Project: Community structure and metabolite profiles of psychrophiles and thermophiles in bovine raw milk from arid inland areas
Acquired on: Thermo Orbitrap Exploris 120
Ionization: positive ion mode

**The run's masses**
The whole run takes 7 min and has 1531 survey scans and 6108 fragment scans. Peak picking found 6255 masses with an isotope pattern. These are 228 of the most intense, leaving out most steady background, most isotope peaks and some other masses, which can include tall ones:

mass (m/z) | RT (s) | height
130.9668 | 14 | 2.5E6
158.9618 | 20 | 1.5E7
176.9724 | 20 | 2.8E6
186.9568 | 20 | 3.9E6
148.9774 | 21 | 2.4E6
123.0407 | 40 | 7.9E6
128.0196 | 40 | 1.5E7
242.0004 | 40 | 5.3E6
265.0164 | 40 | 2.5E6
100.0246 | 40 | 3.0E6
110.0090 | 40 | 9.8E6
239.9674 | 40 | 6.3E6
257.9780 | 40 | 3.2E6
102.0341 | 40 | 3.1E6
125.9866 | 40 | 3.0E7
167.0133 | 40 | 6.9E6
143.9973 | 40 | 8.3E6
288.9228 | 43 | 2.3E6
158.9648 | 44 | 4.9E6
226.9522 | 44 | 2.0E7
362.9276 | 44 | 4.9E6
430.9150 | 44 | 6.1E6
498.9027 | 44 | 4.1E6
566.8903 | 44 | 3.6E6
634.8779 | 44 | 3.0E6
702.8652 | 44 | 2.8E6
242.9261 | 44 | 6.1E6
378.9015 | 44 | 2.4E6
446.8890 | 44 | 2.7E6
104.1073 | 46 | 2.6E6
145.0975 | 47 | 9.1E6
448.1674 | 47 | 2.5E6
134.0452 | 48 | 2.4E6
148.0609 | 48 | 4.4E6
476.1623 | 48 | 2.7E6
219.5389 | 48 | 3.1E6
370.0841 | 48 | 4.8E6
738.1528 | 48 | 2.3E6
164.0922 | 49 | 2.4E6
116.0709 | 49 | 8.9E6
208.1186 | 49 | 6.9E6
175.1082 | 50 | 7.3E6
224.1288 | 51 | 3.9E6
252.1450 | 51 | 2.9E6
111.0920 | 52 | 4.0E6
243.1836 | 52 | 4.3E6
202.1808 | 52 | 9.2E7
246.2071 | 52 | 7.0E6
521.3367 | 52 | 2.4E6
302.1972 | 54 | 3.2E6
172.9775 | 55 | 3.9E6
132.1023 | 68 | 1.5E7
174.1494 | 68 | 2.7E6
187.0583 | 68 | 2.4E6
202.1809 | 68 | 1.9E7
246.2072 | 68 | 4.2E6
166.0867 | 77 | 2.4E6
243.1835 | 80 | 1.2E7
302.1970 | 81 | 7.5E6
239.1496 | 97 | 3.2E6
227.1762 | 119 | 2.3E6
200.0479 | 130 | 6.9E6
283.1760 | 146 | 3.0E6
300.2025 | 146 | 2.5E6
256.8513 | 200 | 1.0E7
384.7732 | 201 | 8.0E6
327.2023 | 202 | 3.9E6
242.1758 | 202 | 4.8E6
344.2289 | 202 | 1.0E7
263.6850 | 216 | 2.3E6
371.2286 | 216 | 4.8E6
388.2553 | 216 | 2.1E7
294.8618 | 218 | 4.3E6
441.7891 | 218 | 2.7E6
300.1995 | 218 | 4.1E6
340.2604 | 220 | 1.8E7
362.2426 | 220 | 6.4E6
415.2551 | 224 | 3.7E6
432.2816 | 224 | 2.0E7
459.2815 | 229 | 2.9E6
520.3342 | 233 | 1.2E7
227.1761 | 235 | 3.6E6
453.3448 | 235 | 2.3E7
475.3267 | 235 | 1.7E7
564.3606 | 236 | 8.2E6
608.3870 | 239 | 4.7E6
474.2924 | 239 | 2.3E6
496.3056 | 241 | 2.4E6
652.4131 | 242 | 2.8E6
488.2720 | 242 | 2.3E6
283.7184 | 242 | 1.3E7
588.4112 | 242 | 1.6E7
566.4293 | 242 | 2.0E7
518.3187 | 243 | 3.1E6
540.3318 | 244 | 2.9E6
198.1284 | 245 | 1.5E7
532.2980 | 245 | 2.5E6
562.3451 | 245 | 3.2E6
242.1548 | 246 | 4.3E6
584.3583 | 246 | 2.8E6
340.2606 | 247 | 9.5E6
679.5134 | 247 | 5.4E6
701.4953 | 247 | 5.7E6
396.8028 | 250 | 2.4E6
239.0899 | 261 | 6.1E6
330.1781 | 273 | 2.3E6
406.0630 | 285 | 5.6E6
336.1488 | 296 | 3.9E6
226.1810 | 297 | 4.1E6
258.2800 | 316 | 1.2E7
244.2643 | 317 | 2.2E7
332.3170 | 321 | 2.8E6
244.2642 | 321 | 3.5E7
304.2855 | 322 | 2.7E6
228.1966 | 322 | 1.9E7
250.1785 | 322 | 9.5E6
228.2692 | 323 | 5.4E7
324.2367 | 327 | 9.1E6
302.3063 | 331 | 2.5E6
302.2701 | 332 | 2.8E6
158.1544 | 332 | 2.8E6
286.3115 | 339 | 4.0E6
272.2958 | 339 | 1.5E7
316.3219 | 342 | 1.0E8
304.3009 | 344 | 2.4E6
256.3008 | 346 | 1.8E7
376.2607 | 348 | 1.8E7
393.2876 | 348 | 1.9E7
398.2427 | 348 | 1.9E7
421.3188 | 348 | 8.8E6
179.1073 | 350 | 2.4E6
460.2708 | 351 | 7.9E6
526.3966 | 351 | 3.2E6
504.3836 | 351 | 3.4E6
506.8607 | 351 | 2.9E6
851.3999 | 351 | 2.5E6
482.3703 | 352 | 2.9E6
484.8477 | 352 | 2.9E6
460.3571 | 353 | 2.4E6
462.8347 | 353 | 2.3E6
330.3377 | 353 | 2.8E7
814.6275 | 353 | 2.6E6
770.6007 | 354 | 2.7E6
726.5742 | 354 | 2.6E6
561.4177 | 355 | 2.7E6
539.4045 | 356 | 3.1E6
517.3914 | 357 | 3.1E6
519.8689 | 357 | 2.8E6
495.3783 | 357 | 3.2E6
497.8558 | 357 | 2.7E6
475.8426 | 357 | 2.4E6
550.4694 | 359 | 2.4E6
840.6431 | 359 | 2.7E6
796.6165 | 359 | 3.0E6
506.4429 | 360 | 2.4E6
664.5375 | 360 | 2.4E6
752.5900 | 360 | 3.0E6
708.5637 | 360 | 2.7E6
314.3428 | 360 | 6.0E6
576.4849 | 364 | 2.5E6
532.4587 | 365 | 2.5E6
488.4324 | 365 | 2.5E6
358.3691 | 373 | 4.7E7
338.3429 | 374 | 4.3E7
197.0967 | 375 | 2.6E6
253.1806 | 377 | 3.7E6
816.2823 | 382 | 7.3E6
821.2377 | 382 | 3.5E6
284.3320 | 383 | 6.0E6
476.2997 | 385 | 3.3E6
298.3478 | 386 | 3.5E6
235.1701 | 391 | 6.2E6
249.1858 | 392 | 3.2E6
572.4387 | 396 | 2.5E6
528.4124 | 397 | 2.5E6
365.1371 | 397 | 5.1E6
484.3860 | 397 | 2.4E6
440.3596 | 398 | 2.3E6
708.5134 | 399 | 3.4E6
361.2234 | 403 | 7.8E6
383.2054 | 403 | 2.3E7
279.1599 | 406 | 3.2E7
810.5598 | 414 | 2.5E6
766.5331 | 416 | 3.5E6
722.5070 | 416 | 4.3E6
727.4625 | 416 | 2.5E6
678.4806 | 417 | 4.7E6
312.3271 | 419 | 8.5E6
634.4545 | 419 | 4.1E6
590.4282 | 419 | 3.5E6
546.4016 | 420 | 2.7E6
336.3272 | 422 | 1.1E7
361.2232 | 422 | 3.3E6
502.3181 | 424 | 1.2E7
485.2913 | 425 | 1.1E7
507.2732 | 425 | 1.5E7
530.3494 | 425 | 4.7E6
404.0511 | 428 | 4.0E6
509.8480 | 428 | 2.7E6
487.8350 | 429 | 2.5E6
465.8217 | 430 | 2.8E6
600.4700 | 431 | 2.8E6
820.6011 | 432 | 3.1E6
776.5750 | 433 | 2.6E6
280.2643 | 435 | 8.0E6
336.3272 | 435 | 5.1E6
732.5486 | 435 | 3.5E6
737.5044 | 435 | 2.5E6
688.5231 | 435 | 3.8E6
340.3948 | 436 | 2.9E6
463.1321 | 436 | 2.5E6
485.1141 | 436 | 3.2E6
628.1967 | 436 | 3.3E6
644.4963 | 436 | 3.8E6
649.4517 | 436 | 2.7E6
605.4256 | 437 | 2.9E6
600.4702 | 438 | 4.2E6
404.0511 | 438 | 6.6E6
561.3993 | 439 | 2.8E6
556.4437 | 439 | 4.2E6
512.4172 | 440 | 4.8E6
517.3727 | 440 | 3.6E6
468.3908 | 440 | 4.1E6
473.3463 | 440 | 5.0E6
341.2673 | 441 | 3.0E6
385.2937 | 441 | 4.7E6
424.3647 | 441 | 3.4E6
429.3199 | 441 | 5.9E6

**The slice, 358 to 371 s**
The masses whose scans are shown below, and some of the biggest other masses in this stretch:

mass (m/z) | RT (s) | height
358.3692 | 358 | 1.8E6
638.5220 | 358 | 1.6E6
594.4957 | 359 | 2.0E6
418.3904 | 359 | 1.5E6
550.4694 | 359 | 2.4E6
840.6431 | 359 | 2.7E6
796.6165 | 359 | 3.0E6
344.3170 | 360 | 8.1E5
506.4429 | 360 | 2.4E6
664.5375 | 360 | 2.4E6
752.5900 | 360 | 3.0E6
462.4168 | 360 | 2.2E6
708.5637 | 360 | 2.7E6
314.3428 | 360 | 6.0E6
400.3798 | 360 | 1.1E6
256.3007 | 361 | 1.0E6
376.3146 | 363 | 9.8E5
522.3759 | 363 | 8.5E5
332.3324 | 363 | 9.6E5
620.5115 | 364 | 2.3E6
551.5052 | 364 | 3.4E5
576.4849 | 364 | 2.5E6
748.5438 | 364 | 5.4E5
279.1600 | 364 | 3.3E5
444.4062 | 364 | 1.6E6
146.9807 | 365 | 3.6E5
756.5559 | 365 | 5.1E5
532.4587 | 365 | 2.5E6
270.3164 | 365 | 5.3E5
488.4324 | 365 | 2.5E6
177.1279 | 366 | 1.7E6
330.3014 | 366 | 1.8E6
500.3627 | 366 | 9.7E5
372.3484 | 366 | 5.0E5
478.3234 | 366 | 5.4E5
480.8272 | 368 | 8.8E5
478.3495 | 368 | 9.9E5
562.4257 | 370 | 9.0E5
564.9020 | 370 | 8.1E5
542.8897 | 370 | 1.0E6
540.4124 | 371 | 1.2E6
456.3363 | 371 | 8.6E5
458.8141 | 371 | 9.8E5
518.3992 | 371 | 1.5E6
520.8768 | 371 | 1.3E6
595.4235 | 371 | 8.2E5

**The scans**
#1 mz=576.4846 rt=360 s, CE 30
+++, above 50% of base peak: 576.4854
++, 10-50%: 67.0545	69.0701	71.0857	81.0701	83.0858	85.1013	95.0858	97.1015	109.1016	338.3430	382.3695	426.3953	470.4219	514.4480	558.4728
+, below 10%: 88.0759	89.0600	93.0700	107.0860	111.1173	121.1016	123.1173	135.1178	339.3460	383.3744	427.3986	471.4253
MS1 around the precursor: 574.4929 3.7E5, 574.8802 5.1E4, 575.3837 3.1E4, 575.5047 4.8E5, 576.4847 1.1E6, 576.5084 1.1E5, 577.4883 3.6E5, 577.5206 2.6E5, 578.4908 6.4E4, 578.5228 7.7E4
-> C32H66NO7+ fits the precursor's mass; [M+H]+ of C32H65NO7. Structure not assigned.
Peak assignments: 67.0545: C5H7+; 69.0701: C5H9+; 71.0857: C5H11+; 81.0701: C6H9+; 83.0858: C6H11+; 85.1013: C6H13+; 88.0759: C4H10NO+; 93.0700: C7H9+; 95.0858: C7H11+; 97.1015: C7H13+; 107.0860: C8H11+; 109.1016: C8H13+; 111.1173: C8H15+; 121.1016: C9H13+; 123.1173: C9H15+; 135.1178: C10H15+; 338.3430: C22H44NO+; 382.3695: C24H48NO2+; 426.3953: C26H52NO3+; 470.4219: C28H56NO4+; 514.4480: C30H60NO5+ loss of C2H6O2; 576.4854: C32H66NO7+ (precursor)

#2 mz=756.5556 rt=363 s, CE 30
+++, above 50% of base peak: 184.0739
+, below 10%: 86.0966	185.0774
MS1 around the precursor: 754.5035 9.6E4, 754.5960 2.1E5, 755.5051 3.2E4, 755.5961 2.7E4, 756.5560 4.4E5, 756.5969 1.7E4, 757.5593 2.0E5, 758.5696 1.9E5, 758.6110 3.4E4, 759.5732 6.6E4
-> C42H79NO8P+; most likely C42H78NO8P as [M+H]+. No structure assigned. (p = 0.95).
Peak assignments: 86.0966: C5H12N+; 184.0739: C5H15NO4P+

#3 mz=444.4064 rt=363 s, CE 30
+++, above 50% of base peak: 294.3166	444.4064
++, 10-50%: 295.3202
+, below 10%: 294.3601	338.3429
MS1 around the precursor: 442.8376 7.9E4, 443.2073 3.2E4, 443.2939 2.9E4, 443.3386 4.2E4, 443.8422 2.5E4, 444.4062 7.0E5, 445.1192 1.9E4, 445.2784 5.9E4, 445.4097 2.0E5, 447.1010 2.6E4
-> Composition C26H54NO4+; not identified further. (p = 0.97).
Peak assignments: 294.3166: C20H40N+; 444.4064: C26H54NO4+ (precursor)

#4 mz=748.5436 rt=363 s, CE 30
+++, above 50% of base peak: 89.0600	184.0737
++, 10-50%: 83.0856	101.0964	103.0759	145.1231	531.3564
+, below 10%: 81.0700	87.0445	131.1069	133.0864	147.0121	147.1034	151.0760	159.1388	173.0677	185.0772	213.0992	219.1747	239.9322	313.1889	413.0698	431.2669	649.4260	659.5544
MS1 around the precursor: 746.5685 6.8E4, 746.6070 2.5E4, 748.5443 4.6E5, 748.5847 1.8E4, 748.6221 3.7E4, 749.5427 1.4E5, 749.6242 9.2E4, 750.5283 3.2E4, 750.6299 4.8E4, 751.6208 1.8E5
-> Low-mass fragments fit 159.1388 C9H19O2+, 151.0760 C9H11O2+, 145.1231 C8H17O2+, 133.0864 C6H13O3+, 103.0759 C5H11O2+, 101.0964 C6H13O+, 89.0600 C4H9O2+, 87.0445 C4H7O2+, 83.0856 C6H11+, 81.0700 C6H9+.

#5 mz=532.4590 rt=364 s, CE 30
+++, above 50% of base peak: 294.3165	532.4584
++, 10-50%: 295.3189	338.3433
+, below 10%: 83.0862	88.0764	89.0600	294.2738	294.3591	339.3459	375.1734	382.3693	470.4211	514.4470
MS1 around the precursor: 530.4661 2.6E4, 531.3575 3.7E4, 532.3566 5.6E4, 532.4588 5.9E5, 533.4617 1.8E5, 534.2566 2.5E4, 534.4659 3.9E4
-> C30H62NO6+; most likely C30H61NO6 as [M+H]+. No structure assigned. (p = 0.83).
Chance of each structure for C30H61NO6 [M+H]+: CCCCCCCCC=CCCCCCCCCNCCOCCOCCOCCOCCOCCO (in silico) (0.16); not listed (0.84)
Peak assignments: 294.3165: C20H40N+; 338.3433: C22H44NO+; 382.3693: C24H48NO2+; 514.4470: C30H60NO5+ loss of H2O; 532.4584: C30H62NO6+ (precursor)

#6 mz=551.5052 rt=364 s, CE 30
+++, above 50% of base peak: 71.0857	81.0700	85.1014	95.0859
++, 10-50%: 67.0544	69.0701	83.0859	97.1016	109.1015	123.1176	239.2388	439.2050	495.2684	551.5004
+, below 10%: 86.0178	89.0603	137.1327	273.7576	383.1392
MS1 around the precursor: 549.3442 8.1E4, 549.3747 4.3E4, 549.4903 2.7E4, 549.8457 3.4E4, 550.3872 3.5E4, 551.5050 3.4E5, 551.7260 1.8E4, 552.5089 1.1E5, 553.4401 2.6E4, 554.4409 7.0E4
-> Composition C35H67O4+; not identified further. (p = 1.00).
Peak assignments: 67.0544: C5H7+; 69.0701: C5H9+; 71.0857: C5H11+; 81.0700: C6H9+; 83.0859: C6H11+; 85.1014: C6H13+; 95.0859: C7H11+; 97.1016: C7H13+; 109.1015: C8H13+; 123.1176: C9H15+; 137.1327: C10H17+; 551.5004: C35H67O4+ (precursor)

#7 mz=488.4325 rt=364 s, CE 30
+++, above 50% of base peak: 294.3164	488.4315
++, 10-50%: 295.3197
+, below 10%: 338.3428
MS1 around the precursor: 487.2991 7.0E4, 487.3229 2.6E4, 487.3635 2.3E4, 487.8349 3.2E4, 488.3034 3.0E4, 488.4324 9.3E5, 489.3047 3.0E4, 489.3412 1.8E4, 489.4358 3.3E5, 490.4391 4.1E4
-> C28H58NO5+; most likely C28H57NO5 as [M+H]+. No structure assigned. (p = 0.76).
Peak assignments: 294.3164: C20H40N+; 338.3428: C22H44NO+; 488.4315: C28H58NO5+ (precursor)

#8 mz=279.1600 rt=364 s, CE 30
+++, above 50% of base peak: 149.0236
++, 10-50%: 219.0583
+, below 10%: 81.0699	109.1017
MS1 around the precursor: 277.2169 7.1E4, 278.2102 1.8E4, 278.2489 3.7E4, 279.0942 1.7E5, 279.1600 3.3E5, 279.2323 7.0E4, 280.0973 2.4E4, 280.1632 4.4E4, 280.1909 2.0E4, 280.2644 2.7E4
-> C16H23O4+; most likely C16H22O4 as [M+H]+. No structure assigned. (p = 0.84). Class: Benzene and substituted derivatives.
Peak assignments: 81.0699: C6H9+; 109.1017: C8H13+; 149.0236: C8H5O3+

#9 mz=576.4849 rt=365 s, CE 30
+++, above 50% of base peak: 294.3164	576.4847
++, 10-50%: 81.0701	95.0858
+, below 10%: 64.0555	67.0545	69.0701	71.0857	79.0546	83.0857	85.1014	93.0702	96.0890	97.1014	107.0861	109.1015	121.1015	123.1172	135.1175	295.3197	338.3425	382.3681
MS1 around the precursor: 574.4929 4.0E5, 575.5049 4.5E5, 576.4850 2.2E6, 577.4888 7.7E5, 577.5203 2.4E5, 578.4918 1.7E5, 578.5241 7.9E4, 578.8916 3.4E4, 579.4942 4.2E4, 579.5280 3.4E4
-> Ranked ion formulas (unconfirmed): C32H66NO7+, score 0.84. Under C32H66NO7+: peaks explained: 338.3425 C22H44NO+, 294.3164 C20H40N+, 123.1172 C9H15+, 109.1015 C8H13+, 97.1014 C7H13+, 95.0858 C7H11+, 85.1014 C6H13+, 83.0857 C6H11+, 81.0701 C6H9+, 71.0857 C5H11+, 69.0701 C5H9+, 67.0545 C5H7+.

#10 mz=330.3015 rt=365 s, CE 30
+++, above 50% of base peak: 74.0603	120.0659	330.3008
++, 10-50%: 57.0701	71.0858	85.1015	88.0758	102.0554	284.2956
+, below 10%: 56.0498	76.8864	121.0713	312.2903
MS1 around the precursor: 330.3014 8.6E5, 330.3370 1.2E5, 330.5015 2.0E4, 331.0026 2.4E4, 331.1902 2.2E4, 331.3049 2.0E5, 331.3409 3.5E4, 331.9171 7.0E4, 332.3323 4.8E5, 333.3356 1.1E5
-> Level 3: related to the [M+H]+ ion of a known compound, CCCCCCCC(C)NC(C(=O)O)C(C)O, with +C6H12 (+84.0939 Da). (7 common, 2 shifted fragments) Formula C19H39NO3, [M+H]+. The link is tentative.
Peak assignments: 56.0498: C3H6N+; 57.0701: C4H9+; 71.0858: C5H11+; 74.0603: C3H8NO+; 85.1015: C6H13+; 102.0554: C4H8NO2+; 120.0659: C4H10NO3+; 284.2956: C18H38NO+ loss of CH2O2; 312.2903: C19H38NO2+ loss of H2O; 330.3008: C19H40NO3+ (precursor)

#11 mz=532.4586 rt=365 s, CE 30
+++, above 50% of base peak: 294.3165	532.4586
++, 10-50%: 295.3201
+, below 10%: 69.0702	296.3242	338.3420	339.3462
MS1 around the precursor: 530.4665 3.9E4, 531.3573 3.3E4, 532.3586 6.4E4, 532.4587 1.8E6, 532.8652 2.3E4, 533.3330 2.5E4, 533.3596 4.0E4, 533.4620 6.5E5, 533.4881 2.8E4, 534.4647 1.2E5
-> C30H62NO6+; most likely C30H61NO6 as [M+H]+. No structure assigned. (p = 0.85).
Chance of each structure for C30H61NO6 [M+H]+: CCCCCCCCC=CCCCCCCCCNCCOCCOCCOCCOCCOCCO (in silico) (0.16); not listed (0.84)
Peak assignments: 294.3165: C20H40N+; 338.3420: C22H44NO+; 532.4586: C30H62NO6+ (precursor)

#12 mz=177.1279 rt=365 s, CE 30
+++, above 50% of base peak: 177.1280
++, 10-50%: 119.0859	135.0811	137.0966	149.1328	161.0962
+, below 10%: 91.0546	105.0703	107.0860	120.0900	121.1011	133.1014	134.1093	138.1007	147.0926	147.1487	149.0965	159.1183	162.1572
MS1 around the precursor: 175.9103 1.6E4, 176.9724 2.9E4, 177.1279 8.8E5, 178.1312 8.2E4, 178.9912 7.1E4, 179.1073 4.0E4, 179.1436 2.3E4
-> Composition C12H17O+; not identified further. (p = 0.98).
Peak assignments: 91.0546: C7H7+ loss of C5H10O; 105.0703: C8H9+ loss of C4H8O; 107.0860: C8H11+ loss of C4H6O; 119.0859: C9H11+ loss of C3H6O; 121.1011: C9H13+ loss of C3H4O; 133.1014: C10H13+ loss of C2H4O; 135.0811: C9H11O+ loss of C3H6; 137.0966: C9H13O+ loss of C3H4; 149.0965: C10H13O+ loss of C2H4; 149.1328: C11H17+ loss of CO; 161.0962: C11H13O+ loss of CH4; 177.1280: C12H17O+ (precursor)

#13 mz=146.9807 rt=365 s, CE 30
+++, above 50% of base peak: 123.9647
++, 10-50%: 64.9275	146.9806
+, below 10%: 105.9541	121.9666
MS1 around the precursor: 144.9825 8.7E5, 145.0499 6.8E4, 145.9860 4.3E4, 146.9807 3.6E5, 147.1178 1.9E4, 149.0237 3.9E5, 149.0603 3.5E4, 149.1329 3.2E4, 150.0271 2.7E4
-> Reads as magnesium adduct ion (MgC2H4N2O2Cl+). (p = 0.69)

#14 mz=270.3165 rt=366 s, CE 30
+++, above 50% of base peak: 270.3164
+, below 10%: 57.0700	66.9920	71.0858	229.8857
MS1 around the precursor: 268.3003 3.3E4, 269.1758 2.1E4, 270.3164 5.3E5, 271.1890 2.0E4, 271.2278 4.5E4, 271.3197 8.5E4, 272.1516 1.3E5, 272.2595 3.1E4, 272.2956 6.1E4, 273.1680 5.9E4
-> Composition C18H40N+; not identified further. (p = 1.00).
Peak assignments: 57.0700: C4H9+; 71.0858: C5H11+; 270.3164: C18H40N+ (precursor)

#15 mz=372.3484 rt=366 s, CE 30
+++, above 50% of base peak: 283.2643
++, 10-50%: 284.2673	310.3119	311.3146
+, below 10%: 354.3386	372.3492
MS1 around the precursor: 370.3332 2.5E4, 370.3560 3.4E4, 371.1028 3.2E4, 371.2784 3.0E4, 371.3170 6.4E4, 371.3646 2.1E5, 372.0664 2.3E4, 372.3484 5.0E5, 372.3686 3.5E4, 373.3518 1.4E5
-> C22H46NO3+; most likely C22H45NO3 as [M+H]+. No structure assigned. (p = 0.82).
Chance of each structure for C22H46NO3 [M]+: 2-hexadecanoyloxyethyl-(2-hydroxyethyl)-dimethylazanium, CCCCCCCCCCCCCCCC(=O)OCC[N+](C)(C)CCO (0.11); not listed (0.89)
Peak assignments: 283.2643: C18H35O2+ loss of C4H11NO; 310.3119: C20H40NO+ loss of C2H6O2; 372.3492: C22H46NO3+ (precursor)

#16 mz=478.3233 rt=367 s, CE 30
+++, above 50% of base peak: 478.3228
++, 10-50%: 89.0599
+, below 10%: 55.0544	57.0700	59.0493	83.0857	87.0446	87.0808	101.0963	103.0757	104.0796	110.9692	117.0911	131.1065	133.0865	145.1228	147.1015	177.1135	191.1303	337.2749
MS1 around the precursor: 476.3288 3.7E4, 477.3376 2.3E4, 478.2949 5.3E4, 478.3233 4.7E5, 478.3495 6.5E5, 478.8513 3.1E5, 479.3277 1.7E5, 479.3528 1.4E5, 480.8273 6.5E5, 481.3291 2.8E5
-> Low-mass fragments fit 145.1228 C8H17O2+, 133.0865 C6H13O3+, 117.0911 C6H13O2+, 103.0757 C5H11O2+, 101.0963 C6H13O+, 89.0599 C4H9O2+, 87.0808 C5H11O+, 87.0446 C4H7O2+, 83.0857 C6H11+, 59.0493 C3H7O+, 57.0700 C4H9+, 55.0544 C4H7+. The spectrum may be mixed.

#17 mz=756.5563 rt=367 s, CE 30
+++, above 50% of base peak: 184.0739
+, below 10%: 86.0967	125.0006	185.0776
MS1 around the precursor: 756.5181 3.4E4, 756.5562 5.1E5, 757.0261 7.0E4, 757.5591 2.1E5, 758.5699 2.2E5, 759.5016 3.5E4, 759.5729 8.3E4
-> Level 3: PC 34:3 | C42H78NO8P | [M+H]+.
Peak assignments: 86.0967: C5H12N+; 184.0739: C5H15NO4P+

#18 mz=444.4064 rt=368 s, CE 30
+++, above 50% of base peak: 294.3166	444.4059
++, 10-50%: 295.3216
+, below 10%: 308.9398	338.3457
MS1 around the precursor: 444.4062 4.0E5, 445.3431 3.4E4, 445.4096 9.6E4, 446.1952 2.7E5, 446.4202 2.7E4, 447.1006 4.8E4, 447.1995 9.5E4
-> Composition C26H54NO4+; not identified further. (p = 0.97).
Peak assignments: 294.3166: C20H40N+; 444.4059: C26H54NO4+ (precursor)

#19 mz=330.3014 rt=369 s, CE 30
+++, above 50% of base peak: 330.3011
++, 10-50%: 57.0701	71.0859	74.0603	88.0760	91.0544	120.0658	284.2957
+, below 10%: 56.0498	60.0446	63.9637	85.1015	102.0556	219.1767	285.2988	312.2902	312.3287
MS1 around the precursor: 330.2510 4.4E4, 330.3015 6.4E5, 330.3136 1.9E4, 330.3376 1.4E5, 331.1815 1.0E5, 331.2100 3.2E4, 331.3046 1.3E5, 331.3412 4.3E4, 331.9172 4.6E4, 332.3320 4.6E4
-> C19H40NO3+; most likely C19H39NO3 as [M+H]+. No structure assigned. (p = 0.93).
Peak assignments: 56.0498: C3H6N+; 57.0701: C4H9+; 60.0446: C2H6NO+; 71.0859: C5H11+; 74.0603: C3H8NO+; 85.1015: C6H13+; 88.0760: C4H10NO+; 91.0544: C7H7+; 102.0556: C4H8NO2+; 120.0658: C4H10NO3+; 284.2957: C18H38NO+ loss of CH2O2; 312.2902: C19H38NO2+ loss of H2O; 330.3011: C19H40NO3+ (precursor)

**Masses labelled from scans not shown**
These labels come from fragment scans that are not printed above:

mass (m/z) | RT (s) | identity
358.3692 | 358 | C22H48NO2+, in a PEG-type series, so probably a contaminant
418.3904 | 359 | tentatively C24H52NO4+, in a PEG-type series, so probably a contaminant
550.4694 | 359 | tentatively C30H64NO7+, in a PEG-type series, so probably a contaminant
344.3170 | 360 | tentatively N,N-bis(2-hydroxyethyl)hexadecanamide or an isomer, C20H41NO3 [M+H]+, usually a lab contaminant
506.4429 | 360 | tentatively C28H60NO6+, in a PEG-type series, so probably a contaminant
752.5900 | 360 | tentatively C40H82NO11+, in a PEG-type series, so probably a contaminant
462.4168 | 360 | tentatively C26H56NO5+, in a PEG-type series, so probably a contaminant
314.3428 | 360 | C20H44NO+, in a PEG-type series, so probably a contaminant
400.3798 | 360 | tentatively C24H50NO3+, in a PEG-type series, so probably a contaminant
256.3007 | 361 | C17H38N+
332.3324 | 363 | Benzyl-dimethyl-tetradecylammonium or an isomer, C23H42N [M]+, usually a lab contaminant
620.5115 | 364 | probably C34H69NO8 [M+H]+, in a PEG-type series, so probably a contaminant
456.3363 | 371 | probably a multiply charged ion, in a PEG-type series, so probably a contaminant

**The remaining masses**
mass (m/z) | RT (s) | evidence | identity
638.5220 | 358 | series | likely an ethoxylated polymer, in a series 44.026 Da apart in neutral mass
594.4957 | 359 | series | likely an ethoxylated polymer, in a series 44.026 Da apart in neutral mass
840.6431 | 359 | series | likely an ethoxylated polymer, in a series 44.026 Da apart in neutral mass
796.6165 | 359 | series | likely an ethoxylated polymer, in a series 44.026 Da apart in neutral mass
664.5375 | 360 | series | likely an ethoxylated polymer, in a series 44.026 Da apart in neutral mass
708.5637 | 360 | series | likely an ethoxylated polymer, in a series 44.026 Da apart in neutral mass
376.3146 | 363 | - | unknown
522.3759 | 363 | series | likely an ethoxylated polymer, in a series 44.026 Da apart in neutral mass
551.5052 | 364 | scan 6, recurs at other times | C35H67O4+ (perhaps background, or a peak's tail)
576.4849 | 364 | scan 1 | probably C32H65NO7 [M+H]+, in a PEG-type series, so probably a contaminant
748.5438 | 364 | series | likely an ethoxylated polymer, in a series 44.026 Da apart in neutral mass
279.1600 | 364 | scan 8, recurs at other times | probably C16H22O4 [M+H]+ (perhaps background, or a peak's tail)
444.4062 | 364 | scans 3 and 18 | C26H54NO4+, in a PEG-type series, so probably a contaminant
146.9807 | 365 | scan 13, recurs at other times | probably a magnesium adduct ion (perhaps background, or a peak's tail)
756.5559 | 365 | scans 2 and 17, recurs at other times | PC 34:3, C42H78NO8P [M+H]+ (perhaps background, or a peak's tail)
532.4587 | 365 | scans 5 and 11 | probably C30H61NO6 [M+H]+, in a PEG-type series, so probably a contaminant
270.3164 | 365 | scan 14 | C18H40N+, in a PEG-type series, so probably a contaminant
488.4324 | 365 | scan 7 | probably C28H57NO5 [M+H]+, in a PEG-type series, so probably a contaminant
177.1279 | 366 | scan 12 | C12H17O+
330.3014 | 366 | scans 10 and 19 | probably C19H39NO3 [M+H]+
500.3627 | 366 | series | likely an ethoxylated polymer, in a series 44.026 Da apart in neutral mass
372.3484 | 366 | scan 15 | probably C22H45NO3 [M+H]+
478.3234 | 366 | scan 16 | unknown
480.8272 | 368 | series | likely an ethoxylated polymer, in a series 44.026 Da apart in neutral mass
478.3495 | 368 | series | likely an ethoxylated polymer, in a series 44.026 Da apart in neutral mass
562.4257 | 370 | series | likely an ethoxylated polymer, in a series 44.026 Da apart in neutral mass
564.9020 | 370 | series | likely an ethoxylated polymer, in a series 44.026 Da apart in neutral mass
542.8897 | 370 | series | likely an ethoxylated polymer, in a series 44.026 Da apart in neutral mass
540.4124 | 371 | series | likely an ethoxylated polymer, in a series 44.026 Da apart in neutral mass
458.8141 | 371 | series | likely an ethoxylated polymer, in a series 44.026 Da apart in neutral mass
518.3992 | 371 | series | likely an ethoxylated polymer, in a series 44.026 Da apart in neutral mass
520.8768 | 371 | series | likely an ethoxylated polymer, in a series 44.026 Da apart in neutral mass
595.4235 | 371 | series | likely an ethoxylated polymer, in a series 44.026 Da apart in neutral mass